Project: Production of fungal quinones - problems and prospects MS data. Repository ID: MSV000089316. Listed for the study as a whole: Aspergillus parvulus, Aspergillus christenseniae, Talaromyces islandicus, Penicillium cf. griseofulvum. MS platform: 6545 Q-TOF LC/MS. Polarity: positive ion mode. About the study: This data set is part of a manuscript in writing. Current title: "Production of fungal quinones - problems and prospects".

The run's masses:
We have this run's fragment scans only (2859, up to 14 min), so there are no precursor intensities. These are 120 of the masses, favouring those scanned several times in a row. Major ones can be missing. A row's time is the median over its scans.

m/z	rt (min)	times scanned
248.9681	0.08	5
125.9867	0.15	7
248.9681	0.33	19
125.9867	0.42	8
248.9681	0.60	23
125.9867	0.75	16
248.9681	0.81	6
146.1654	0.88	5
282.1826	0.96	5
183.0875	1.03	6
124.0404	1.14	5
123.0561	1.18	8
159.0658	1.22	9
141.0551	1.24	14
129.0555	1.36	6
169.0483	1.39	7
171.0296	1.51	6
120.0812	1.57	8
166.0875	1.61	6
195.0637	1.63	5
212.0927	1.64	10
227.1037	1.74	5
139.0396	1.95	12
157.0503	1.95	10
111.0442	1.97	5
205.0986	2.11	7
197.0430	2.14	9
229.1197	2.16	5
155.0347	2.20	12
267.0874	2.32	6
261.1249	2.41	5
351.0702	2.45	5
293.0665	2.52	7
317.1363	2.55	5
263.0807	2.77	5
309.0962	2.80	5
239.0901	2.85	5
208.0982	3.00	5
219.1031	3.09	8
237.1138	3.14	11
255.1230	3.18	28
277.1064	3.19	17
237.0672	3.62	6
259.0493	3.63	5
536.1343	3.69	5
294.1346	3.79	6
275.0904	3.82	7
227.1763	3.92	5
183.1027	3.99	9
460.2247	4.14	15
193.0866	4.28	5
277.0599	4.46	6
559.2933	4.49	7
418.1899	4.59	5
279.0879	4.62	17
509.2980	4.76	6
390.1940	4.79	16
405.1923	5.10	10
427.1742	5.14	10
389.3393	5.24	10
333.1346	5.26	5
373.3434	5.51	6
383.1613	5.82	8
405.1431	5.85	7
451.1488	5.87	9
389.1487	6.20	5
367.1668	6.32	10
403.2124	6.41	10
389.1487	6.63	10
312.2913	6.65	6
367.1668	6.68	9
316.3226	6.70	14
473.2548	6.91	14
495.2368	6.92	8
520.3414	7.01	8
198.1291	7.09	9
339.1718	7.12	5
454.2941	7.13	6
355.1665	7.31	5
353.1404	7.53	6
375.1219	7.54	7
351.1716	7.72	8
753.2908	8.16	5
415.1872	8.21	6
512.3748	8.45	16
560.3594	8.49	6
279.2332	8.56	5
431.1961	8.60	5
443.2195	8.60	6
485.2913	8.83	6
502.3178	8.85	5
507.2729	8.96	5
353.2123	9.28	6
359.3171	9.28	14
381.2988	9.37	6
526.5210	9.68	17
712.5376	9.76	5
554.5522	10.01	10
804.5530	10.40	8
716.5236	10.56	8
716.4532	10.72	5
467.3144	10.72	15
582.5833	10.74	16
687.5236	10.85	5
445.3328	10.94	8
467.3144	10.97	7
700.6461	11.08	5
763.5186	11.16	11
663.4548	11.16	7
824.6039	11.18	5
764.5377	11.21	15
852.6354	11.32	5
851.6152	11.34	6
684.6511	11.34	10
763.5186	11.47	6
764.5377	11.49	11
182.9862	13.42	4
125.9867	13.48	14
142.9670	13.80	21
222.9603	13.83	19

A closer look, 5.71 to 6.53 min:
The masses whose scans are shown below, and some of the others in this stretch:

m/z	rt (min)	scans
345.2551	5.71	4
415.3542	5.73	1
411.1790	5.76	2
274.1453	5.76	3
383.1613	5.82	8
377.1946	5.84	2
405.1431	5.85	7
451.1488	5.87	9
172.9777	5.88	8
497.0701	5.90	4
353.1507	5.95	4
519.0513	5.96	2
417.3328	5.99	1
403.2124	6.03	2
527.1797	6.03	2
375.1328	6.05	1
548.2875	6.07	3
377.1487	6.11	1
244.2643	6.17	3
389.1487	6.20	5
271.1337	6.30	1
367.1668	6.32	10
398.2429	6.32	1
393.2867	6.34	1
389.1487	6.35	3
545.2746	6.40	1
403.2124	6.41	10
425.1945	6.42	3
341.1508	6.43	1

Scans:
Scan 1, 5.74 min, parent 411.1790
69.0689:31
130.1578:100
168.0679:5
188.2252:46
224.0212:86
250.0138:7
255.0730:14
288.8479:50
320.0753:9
Composition C22H28NaO6+; not identified further. Another ion of the same compound would help confirm this. Some main peaks are unassigned, so the spectrum may be mixed.

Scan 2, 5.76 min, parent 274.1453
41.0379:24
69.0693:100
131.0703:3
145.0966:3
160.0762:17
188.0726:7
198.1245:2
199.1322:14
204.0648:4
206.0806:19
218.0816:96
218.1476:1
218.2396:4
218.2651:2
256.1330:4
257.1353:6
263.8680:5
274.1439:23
C16H20NO3+; most likely C16H19NO3 as [M+H]+. No structure assigned.
Peaks: 274.1439: precursor; 218.0816: C12H12NO3+; 206.0806: C11H12NO3+; 204.0648: C11H10NO3+; 160.0762: C10H10NO+; 69.0693: C5H9+; 41.0379: C3H5+
Possible structures for C16H19NO3 [M+H]+ (probability): 11% CC(C)=CCc1ccc2c(CC(O)C(=O)O)c[nH]c2c1 (in silico); 89% none of these

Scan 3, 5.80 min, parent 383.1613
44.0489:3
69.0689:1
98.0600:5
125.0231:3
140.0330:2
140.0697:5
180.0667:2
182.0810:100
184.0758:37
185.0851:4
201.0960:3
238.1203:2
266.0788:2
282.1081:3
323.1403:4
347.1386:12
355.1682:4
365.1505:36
Mass differences fit 2 H2O to 347.1386. Formula candidates: C21H23N2O5+, score 0.87. The first would be C21H22N2O5 as [M+H]+. Assuming C21H23N2O5+: assigned ions: 365.1505 C21H21N2O4+, 347.1386 C21H19N2O3+, 323.1403 C19H19N2O3+, 184.0758 C12H10NO+, 182.0810 C9H12NO3+, 140.0697 C7H10NO2+, 98.0600 C5H8NO+.

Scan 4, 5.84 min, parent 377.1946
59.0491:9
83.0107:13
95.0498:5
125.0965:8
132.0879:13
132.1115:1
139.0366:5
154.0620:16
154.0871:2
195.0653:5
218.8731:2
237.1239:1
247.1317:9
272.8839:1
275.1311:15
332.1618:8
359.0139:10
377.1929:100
Best ion formula, uncertain: C21H29O6+. A better scan would help confirm this.
Peaks: 377.1929: precursor; 332.1618: C19H24O5+•; 247.1317: C15H19O3+; 195.0653: C10H11O4+; 154.0620: C8H10O3+•; 125.0965: C8H13O+; 95.0498: C6H7O+; 59.0491: C3H7O+

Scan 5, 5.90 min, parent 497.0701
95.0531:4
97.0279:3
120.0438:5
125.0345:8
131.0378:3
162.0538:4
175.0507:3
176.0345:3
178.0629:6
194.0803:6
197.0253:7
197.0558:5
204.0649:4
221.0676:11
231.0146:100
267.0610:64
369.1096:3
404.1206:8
Best ion formula, uncertain: C20H21N2O9S2+.
Peaks: 221.0676: C11H11NO4+•; 197.0558: C8H9N2O4+; 197.0253: C9H9O3S+; 194.0803: C10H12NO3+; 125.0345: C5H5N2O2+; 120.0438: C7H6NO+

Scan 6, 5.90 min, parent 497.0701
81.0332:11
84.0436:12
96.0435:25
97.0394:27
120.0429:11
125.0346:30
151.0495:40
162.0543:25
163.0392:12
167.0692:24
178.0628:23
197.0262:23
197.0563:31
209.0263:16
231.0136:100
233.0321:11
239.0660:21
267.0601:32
Best ion formula, uncertain: C20H21N2O9S2+. A better scan would help confirm this.
Peaks: 209.0263: C10H9O3S+; 197.0563: C8H9N2O4+; 197.0262: C9H9O3S+; 178.0628: C10H10O3+•; 167.0692: C9H11O3+; 163.0392: C9H7O3+; 162.0543: C9H8NO2+; 151.0495: C7H7N2O2+; 125.0346: C5H5N2O2+; 120.0429: C7H6NO+; 97.0394: C4H5N2O+; 96.0435: C5H6NO+; 84.0436: C4H6NO+; 81.0332: C5H5O+

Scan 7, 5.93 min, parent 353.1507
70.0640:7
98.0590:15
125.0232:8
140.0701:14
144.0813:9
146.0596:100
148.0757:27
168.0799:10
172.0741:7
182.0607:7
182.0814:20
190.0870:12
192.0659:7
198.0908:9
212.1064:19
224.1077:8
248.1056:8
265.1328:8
C20H21N2O4+; most likely C20H20N2O4 as [M+H]+. No structure assigned.
Peaks: 265.1328: C17H17N2O+; 248.1056: C17H14NO+; 224.1077: C15H14NO+; 212.1064: C14H14NO+; 198.0908: C13H12NO+; 192.0659: C10H10NO3+; 190.0870: C11H12NO2+; 182.0814: C9H12NO3+; 182.0607: C12H8NO+; 172.0741: C11H10NO+; 168.0799: C12H10N+; 148.0757: C9H10NO+; 146.0596: C9H8NO+; 144.0813: C10H10N+; 140.0701: C7H10NO2+; 125.0232: C6H5O3+; 98.0590: C5H8NO+; 70.0640: C4H8N+

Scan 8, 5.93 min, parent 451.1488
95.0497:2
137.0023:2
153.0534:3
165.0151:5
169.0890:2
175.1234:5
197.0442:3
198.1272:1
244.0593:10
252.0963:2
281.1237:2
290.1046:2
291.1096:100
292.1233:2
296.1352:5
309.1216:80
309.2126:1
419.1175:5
C22H24N2NaO7+; most likely C22H24N2O7 as [M+Na]+. No structure assigned.
Peaks: 419.1175: C21H20N2NaO6+; 244.0593: C13H10NO4+; 175.1234: C11H15N2+; 165.0151: C6H6NaO4+

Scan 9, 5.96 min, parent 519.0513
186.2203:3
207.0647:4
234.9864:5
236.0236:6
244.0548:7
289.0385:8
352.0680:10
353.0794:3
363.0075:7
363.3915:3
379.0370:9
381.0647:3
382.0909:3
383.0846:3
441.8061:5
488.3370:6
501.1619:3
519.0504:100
Best ion formula, uncertain: C20H20N2NaO9S2+. Another ion of the same compound would help confirm this.
Peaks: 519.0504: precursor; 382.0909: C18H17NNaO7+; 381.0647: C17H17O8S+; 207.0647: C11H11O4+

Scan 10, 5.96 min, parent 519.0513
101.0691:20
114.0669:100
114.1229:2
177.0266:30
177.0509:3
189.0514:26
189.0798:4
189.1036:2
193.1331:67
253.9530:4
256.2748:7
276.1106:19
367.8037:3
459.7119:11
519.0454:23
Best ion formula, uncertain: C20H20N2NaO9S2+. Another ion of the same compound would help confirm this.
Peaks: 519.0454: precursor; 177.0266: C6H6N2NaO3+

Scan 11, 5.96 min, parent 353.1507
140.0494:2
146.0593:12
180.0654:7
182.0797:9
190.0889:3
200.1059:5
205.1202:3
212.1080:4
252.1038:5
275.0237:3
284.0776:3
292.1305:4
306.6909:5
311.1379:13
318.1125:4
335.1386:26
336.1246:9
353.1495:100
C20H21N2O4+; most likely C20H20N2O4 as [M+H]+. No structure assigned.
Peaks: 353.1495: precursor; 335.1386: C20H19N2O3+; 318.1125: C20H16NO3+; 311.1379: C18H19N2O3+; 292.1305: C19H18NO2+; 284.0776: C15H12N2O4+•; 212.1080: C14H14NO+; 205.1202: C13H17O2+; 200.1059: C13H14NO+; 182.0797: C9H12NO3+; 180.0654: C9H10NO3+; 146.0593: C9H8NO+; 140.0494: C10H6N+
Possible structures for C20H20N2O4 [M+H]+ (probability): 46% CCc1cc(-c2[nH]nc(C)c2-c2ccc3c(c2)OCCO3)c(O)cc1O; 54% none of these

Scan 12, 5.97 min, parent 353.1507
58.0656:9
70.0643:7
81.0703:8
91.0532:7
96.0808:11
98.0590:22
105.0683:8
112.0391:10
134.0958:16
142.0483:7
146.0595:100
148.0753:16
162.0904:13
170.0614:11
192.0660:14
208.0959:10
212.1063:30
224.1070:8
C20H21N2O4+; most likely C20H20N2O4 as [M+H]+. No structure assigned.
Peaks: 224.1070: C15H14NO+; 212.1063: C14H14NO+; 208.0959: C11H14NO3+; 192.0660: C10H10NO3+; 162.0904: C10H12NO+; 148.0753: C9H10NO+; 146.0595: C9H8NO+; 142.0483: C6H8NO3+; 134.0958: C9H12N+; 112.0391: C5H6NO2+; 98.0590: C5H8NO+; 96.0808: C6H10N+; 91.0532: C7H7+; 81.0703: C6H9+; 70.0643: C4H8N+; 58.0656: C3H8N+

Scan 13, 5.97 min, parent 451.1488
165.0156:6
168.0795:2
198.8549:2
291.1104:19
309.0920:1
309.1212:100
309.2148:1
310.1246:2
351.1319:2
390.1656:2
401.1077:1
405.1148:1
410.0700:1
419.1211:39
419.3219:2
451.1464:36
Best ion formula, uncertain: C22H24N2NaO7+.
Peaks: 451.1464: precursor; 419.1211: C21H20N2NaO6+; 165.0156: C6H6NaO4+

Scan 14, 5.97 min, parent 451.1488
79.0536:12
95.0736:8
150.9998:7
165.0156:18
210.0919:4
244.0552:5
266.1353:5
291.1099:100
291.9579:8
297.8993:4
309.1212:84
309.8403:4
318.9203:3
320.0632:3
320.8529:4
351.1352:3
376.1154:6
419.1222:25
C22H24N2NaO7+; most likely C22H24N2O7 as [M+Na]+. No structure assigned.
Peaks: 419.1222: C21H20N2NaO6+; 376.1154: C20H19NNaO5+; 210.0919: C14H12NO+; 165.0156: C6H6NaO4+; 150.9998: C5H4NaO4+; 79.0536: C6H7+

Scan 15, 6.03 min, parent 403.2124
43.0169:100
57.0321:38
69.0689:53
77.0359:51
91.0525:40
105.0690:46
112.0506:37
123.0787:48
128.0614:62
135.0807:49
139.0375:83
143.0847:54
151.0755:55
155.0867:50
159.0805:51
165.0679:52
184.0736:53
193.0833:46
Fragments with one fitting formula: 143.0847 C11H11+, 135.0807 C9H11O+, 69.0689 C5H9+, 57.0321 C3H5O+, 43.0169 C2H3O+.

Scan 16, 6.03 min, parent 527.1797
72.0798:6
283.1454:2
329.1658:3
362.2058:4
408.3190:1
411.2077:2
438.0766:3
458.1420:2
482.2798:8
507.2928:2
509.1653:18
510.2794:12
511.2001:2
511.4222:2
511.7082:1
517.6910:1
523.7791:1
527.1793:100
Best ion formula, uncertain: C28H28N2NaO7+. Another ion of the same compound would help confirm this.
Peaks: 527.1793: precursor; 509.1653: C28H26N2NaO6+; 458.1420: C24H23N2NaO6+•; 329.1658: C22H21N2O+; 72.0798: C4H10N+

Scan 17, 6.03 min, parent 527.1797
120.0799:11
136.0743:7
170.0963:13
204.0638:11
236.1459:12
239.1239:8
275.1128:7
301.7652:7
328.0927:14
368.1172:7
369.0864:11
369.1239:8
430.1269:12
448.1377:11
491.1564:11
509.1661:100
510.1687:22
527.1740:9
Best ion formula, uncertain: C28H28N2NaO7+. Another ion of the same compound would help confirm this.
Peaks: 527.1740: precursor; 509.1661: C28H26N2NaO6+; 328.0927: C19H15NNaO3+; 170.0963: C12H12N+; 136.0743: C8H10NO+; 120.0799: C8H10N+

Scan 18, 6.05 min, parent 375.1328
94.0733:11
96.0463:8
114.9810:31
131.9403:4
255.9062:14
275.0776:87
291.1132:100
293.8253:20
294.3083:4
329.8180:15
C20H20N2NaO4+; most likely C20H20N2O4 as [M+Na]+. No structure assigned. Another ion of the same compound would help confirm this.
Peaks: 291.1132: C18H15N2O2+; 275.0776: C15H12N2NaO2+

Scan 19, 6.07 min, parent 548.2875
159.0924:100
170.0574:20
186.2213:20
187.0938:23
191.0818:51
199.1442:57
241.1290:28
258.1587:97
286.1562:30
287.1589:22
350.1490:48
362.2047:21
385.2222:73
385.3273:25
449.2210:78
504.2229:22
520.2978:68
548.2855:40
Best ion formula, uncertain: C30H38N5O5+.
Peaks: 548.2855: precursor; 504.2229: C27H30N5O5+; 385.2222: C21H29N4O3+; 362.2047: C19H28N3O4+; 350.1490: C20H20N3O3+; 287.1589: C13H23N2O5+; 258.1587: C15H20N3O+; 241.1290: C10H17N4O3+; 199.1442: C10H19N2O2+; 191.0818: C10H11N2O2+; 186.2213: C12H28N+; 159.0924: C10H11N2+

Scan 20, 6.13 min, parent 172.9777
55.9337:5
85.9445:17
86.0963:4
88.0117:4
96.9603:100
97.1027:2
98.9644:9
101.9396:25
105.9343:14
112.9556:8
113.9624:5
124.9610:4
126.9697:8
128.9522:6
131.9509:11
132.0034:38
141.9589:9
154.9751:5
Likely inorganic or metal-containing ion.

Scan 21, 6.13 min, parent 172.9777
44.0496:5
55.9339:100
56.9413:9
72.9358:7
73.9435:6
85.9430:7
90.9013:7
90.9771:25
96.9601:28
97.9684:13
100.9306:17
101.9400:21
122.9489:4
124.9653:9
Likely inorganic or metal-containing ion.

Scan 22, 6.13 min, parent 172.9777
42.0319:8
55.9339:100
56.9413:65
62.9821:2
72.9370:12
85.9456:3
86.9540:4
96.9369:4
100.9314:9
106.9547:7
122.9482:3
Likely inorganic or metal-containing ion.

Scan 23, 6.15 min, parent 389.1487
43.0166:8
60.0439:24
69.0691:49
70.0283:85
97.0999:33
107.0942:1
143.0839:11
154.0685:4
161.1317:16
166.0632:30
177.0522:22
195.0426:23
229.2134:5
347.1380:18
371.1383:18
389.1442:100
C21H22N2NaO4+; most likely C21H22N2O4 as [M+Na]+. No structure assigned. Another ion of the same compound would help confirm this.
Peaks: 389.1442: precursor; 371.1383: C21H20N2NaO3+; 195.0426: C13H7O2+; 177.0522: C8H10NaO3+; 166.0632: C10H9NNa+; 161.1317: C12H17+; 97.0999: C7H13+; 70.0283: C3H4NO+; 69.0691: C5H9+; 60.0439: C2H6NO+; 43.0166: C2H3O+

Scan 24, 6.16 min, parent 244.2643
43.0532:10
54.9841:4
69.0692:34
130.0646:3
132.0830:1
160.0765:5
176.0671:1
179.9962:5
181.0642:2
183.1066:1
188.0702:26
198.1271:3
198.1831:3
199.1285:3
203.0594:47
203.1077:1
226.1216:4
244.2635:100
Best ion formula, uncertain: C15H34NO+. A better scan would help confirm this.

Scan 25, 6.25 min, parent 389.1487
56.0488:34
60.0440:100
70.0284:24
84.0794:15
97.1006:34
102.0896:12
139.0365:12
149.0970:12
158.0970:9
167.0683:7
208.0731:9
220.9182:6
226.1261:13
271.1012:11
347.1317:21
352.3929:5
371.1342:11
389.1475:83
C21H22N2NaO4+; most likely C21H22N2O4 as [M+Na]+. No structure assigned. Class: Isoindoles and derivatives. Another ion of the same compound would help confirm this.
Peaks: 389.1475: precursor; 371.1342: C21H20N2NaO3+; 208.0731: C12H11NNaO+; 167.0683: C7H12NaO3+; 158.0970: C11H12N+; 139.0365: C5H8NaO3+; 97.1006: C7H13+; 84.0794: C5H10N+; 70.0284: C3H4NO+; 60.0440: C2H6NO+; 56.0488: C3H6N+

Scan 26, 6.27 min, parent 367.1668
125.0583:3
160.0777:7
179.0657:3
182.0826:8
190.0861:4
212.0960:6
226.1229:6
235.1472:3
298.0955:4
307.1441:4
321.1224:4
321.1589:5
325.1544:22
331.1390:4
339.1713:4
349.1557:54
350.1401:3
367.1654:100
C21H23N2O4+; most likely C21H22N2O4 as [M+H]+. No structure assigned.
Peaks: 367.1654: precursor; 350.1401: C21H20NO4+; 349.1557: C21H21N2O3+; 339.1713: C20H23N2O3+; 325.1544: C19H21N2O3+; 321.1589: C20H21N2O2+; 321.1224: C19H17N2O3+; 307.1441: C19H19N2O2+; 235.1472: C18H19+; 226.1229: C15H16NO+; 190.0861: C11H12NO2+; 182.0826: C12H10N2+•; 125.0583: C7H9O2+
Possible structures for C21H22N2O4 [M+H]+ (probability): 39% Speradine a, CC(=O)C1=C(O)C2C3C4C(=O)N(C)c5cccc(c54)CC3C(C)(C)N2C1=O; 61% none of these

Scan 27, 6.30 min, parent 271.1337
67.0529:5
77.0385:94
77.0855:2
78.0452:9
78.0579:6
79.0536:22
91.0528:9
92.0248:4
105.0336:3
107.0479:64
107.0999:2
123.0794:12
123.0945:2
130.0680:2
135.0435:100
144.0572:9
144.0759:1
Composition C17H19O3+; not identified further.
Peaks: 135.0435: C8H7O2+; 123.0794: C8H11O+; 107.0479: C7H7O+; 91.0528: C7H7+; 79.0536: C6H7+; 77.0385: C6H5+; 67.0529: C5H7+

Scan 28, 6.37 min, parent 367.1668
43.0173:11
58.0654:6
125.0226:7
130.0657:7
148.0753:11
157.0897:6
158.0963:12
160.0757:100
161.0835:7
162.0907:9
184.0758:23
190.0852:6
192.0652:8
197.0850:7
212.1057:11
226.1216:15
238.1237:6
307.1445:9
C21H23N2O4+; most likely C21H22N2O4 as [M+H]+. No structure assigned.
Peaks: 307.1445: C19H19N2O2+; 238.1237: C16H16NO+; 226.1216: C15H16NO+; 212.1057: C14H14NO+; 192.0652: C10H10NO3+; 190.0852: C11H12NO2+; 184.0758: C12H10NO+; 162.0907: C10H12NO+; 160.0757: C10H10NO+; 158.0963: C11H12N+; 148.0753: C9H10NO+; 130.0657: C9H8N+; 125.0226: C6H5O3+; 58.0654: C3H8N+; 43.0173: C2H3O+
Possible structures for C21H22N2O4 [M+H]+ (probability): 42% Speradine a, CC(=O)C1=C(O)C2C3C4C(=O)N(C)c5cccc(c54)CC3C(C)(C)N2C1=O; 58% none of these

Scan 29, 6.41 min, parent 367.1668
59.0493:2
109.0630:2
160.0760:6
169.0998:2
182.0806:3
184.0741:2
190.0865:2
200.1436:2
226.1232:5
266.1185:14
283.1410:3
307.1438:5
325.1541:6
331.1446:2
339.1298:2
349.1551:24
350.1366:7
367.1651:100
C21H23N2O4+; most likely C21H22N2O4 as [M+H]+. No structure assigned. Class: Isoindoles and derivatives.
Peaks: 367.1651: precursor; 350.1366: C21H20NO4+; 349.1551: C21H21N2O3+; 331.1446: C21H19N2O2+; 325.1541: C19H21N2O3+; 307.1438: C19H19N2O2+; 283.1410: C17H19N2O2+; 266.1185: C17H16NO2+; 226.1232: C15H16NO+; 200.1436: C14H18N+; 190.0865: C11H12NO2+; 182.0806: C9H12NO3+; 169.0998: C13H13+; 160.0760: C10H10NO+; 59.0493: C3H7O+
Possible structures for C21H22N2O4 [M+H]+ (probability): 39% Speradine a, CC(=O)C1=C(O)C2C3C4C(=O)N(C)c5cccc(c54)CC3C(C)(C)N2C1=O; 61% none of these

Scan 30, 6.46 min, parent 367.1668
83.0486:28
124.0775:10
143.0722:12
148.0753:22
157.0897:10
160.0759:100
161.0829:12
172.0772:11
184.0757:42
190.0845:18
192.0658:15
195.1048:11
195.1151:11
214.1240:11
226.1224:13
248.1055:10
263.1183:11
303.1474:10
Mass differences fit CH2O2 + H2O to 303.1474.

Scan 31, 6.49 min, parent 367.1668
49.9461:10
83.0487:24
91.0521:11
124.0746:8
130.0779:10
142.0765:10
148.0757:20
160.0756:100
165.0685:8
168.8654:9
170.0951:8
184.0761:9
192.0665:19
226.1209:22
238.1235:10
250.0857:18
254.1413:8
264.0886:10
C21H23N2O4+; most likely C21H22N2O4 as [M+H]+. No structure assigned.
Peaks: 264.0886: C16H12N2O2+•; 250.0857: C16H12NO2+; 238.1235: C16H16NO+; 226.1209: C15H16NO+; 192.0665: C13H8N2+•; 184.0761: C12H10NO+; 170.0951: C12H12N+; 165.0685: C13H9+; 160.0756: C10H10NO+; 148.0757: C9H10NO+; 124.0746: C7H10NO+; 83.0487: C5H7O+

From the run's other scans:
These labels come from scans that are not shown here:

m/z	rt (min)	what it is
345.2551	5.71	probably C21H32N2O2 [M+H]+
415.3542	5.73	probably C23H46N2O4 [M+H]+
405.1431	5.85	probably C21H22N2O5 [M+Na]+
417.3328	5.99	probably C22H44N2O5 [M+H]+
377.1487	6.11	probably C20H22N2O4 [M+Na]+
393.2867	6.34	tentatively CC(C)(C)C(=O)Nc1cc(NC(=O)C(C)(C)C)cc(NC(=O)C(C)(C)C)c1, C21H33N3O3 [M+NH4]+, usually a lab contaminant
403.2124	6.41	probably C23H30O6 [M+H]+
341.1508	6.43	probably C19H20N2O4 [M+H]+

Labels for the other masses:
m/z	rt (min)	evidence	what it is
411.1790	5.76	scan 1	probably C22H28NaO6+ (the spectrum may be mixed)
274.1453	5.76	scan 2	probably C16H19NO3 [M+H]+
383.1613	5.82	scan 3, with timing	probably [M+H]+ of the molecule that gives 405.1431 (C21H22N2O5)
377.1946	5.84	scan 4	tentatively C21H29O6+
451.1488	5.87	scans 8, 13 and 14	probably C22H24N2O7 [M+Na]+
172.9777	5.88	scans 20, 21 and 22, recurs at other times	probably an inorganic or metal-containing ion (perhaps background, or a peak's tail)
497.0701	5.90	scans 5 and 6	tentatively C20H21N2O9S2+
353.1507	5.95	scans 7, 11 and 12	probably C20H20N2O4 [M+H]+
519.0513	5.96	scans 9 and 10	tentatively C20H20N2NaO9S2+
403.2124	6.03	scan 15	unknown
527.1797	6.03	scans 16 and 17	tentatively C28H28N2NaO7+
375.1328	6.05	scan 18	probably C20H20N2O4 [M+Na]+
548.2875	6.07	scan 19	tentatively C30H38N5O5+
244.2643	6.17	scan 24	tentatively C15H34NO+
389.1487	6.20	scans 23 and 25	probably C21H22N2O4 [M+Na]+
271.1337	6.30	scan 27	C17H19O3+
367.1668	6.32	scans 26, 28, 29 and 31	probably C21H22N2O4 [M+H]+
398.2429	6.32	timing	probably [M+Na]+ of the molecule that gives 393.2867 (C21H33N3O3), usually a lab contaminant
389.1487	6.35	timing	probably [M+Na]+ of the molecule that gives 367.1668 (C21H22N2O4)
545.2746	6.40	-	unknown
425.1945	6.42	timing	probably [M+Na]+ of the molecule that gives 403.2124 (C23H30O6)

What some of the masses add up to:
- At 5.85 min, 2 masses probably come from one molecule, C21H22N2O5: 405.1431 [M+Na]+ and 383.1613 [M+H]+.
- At 6.32 min, 2 masses probably come from one molecule, C21H22N2O4: 367.1668 [M+H]+ and 389.1487 [M+Na]+.
- At 6.34 min, 2 masses probably come from one molecule, tentatively CC(C)(C)C(=O)Nc1cc(NC(=O)C(C)(C)C)cc(NC(=O)C(C)(C)C)c1 (C21H33N3O3), usually a lab contaminant: 393.2867 [M+NH4]+ and 398.2429 [M+Na]+.
- At 6.41 min, 2 masses probably come from one molecule, C23H30O6: 403.2124 [M+H]+ and 425.1945 [M+Na]+.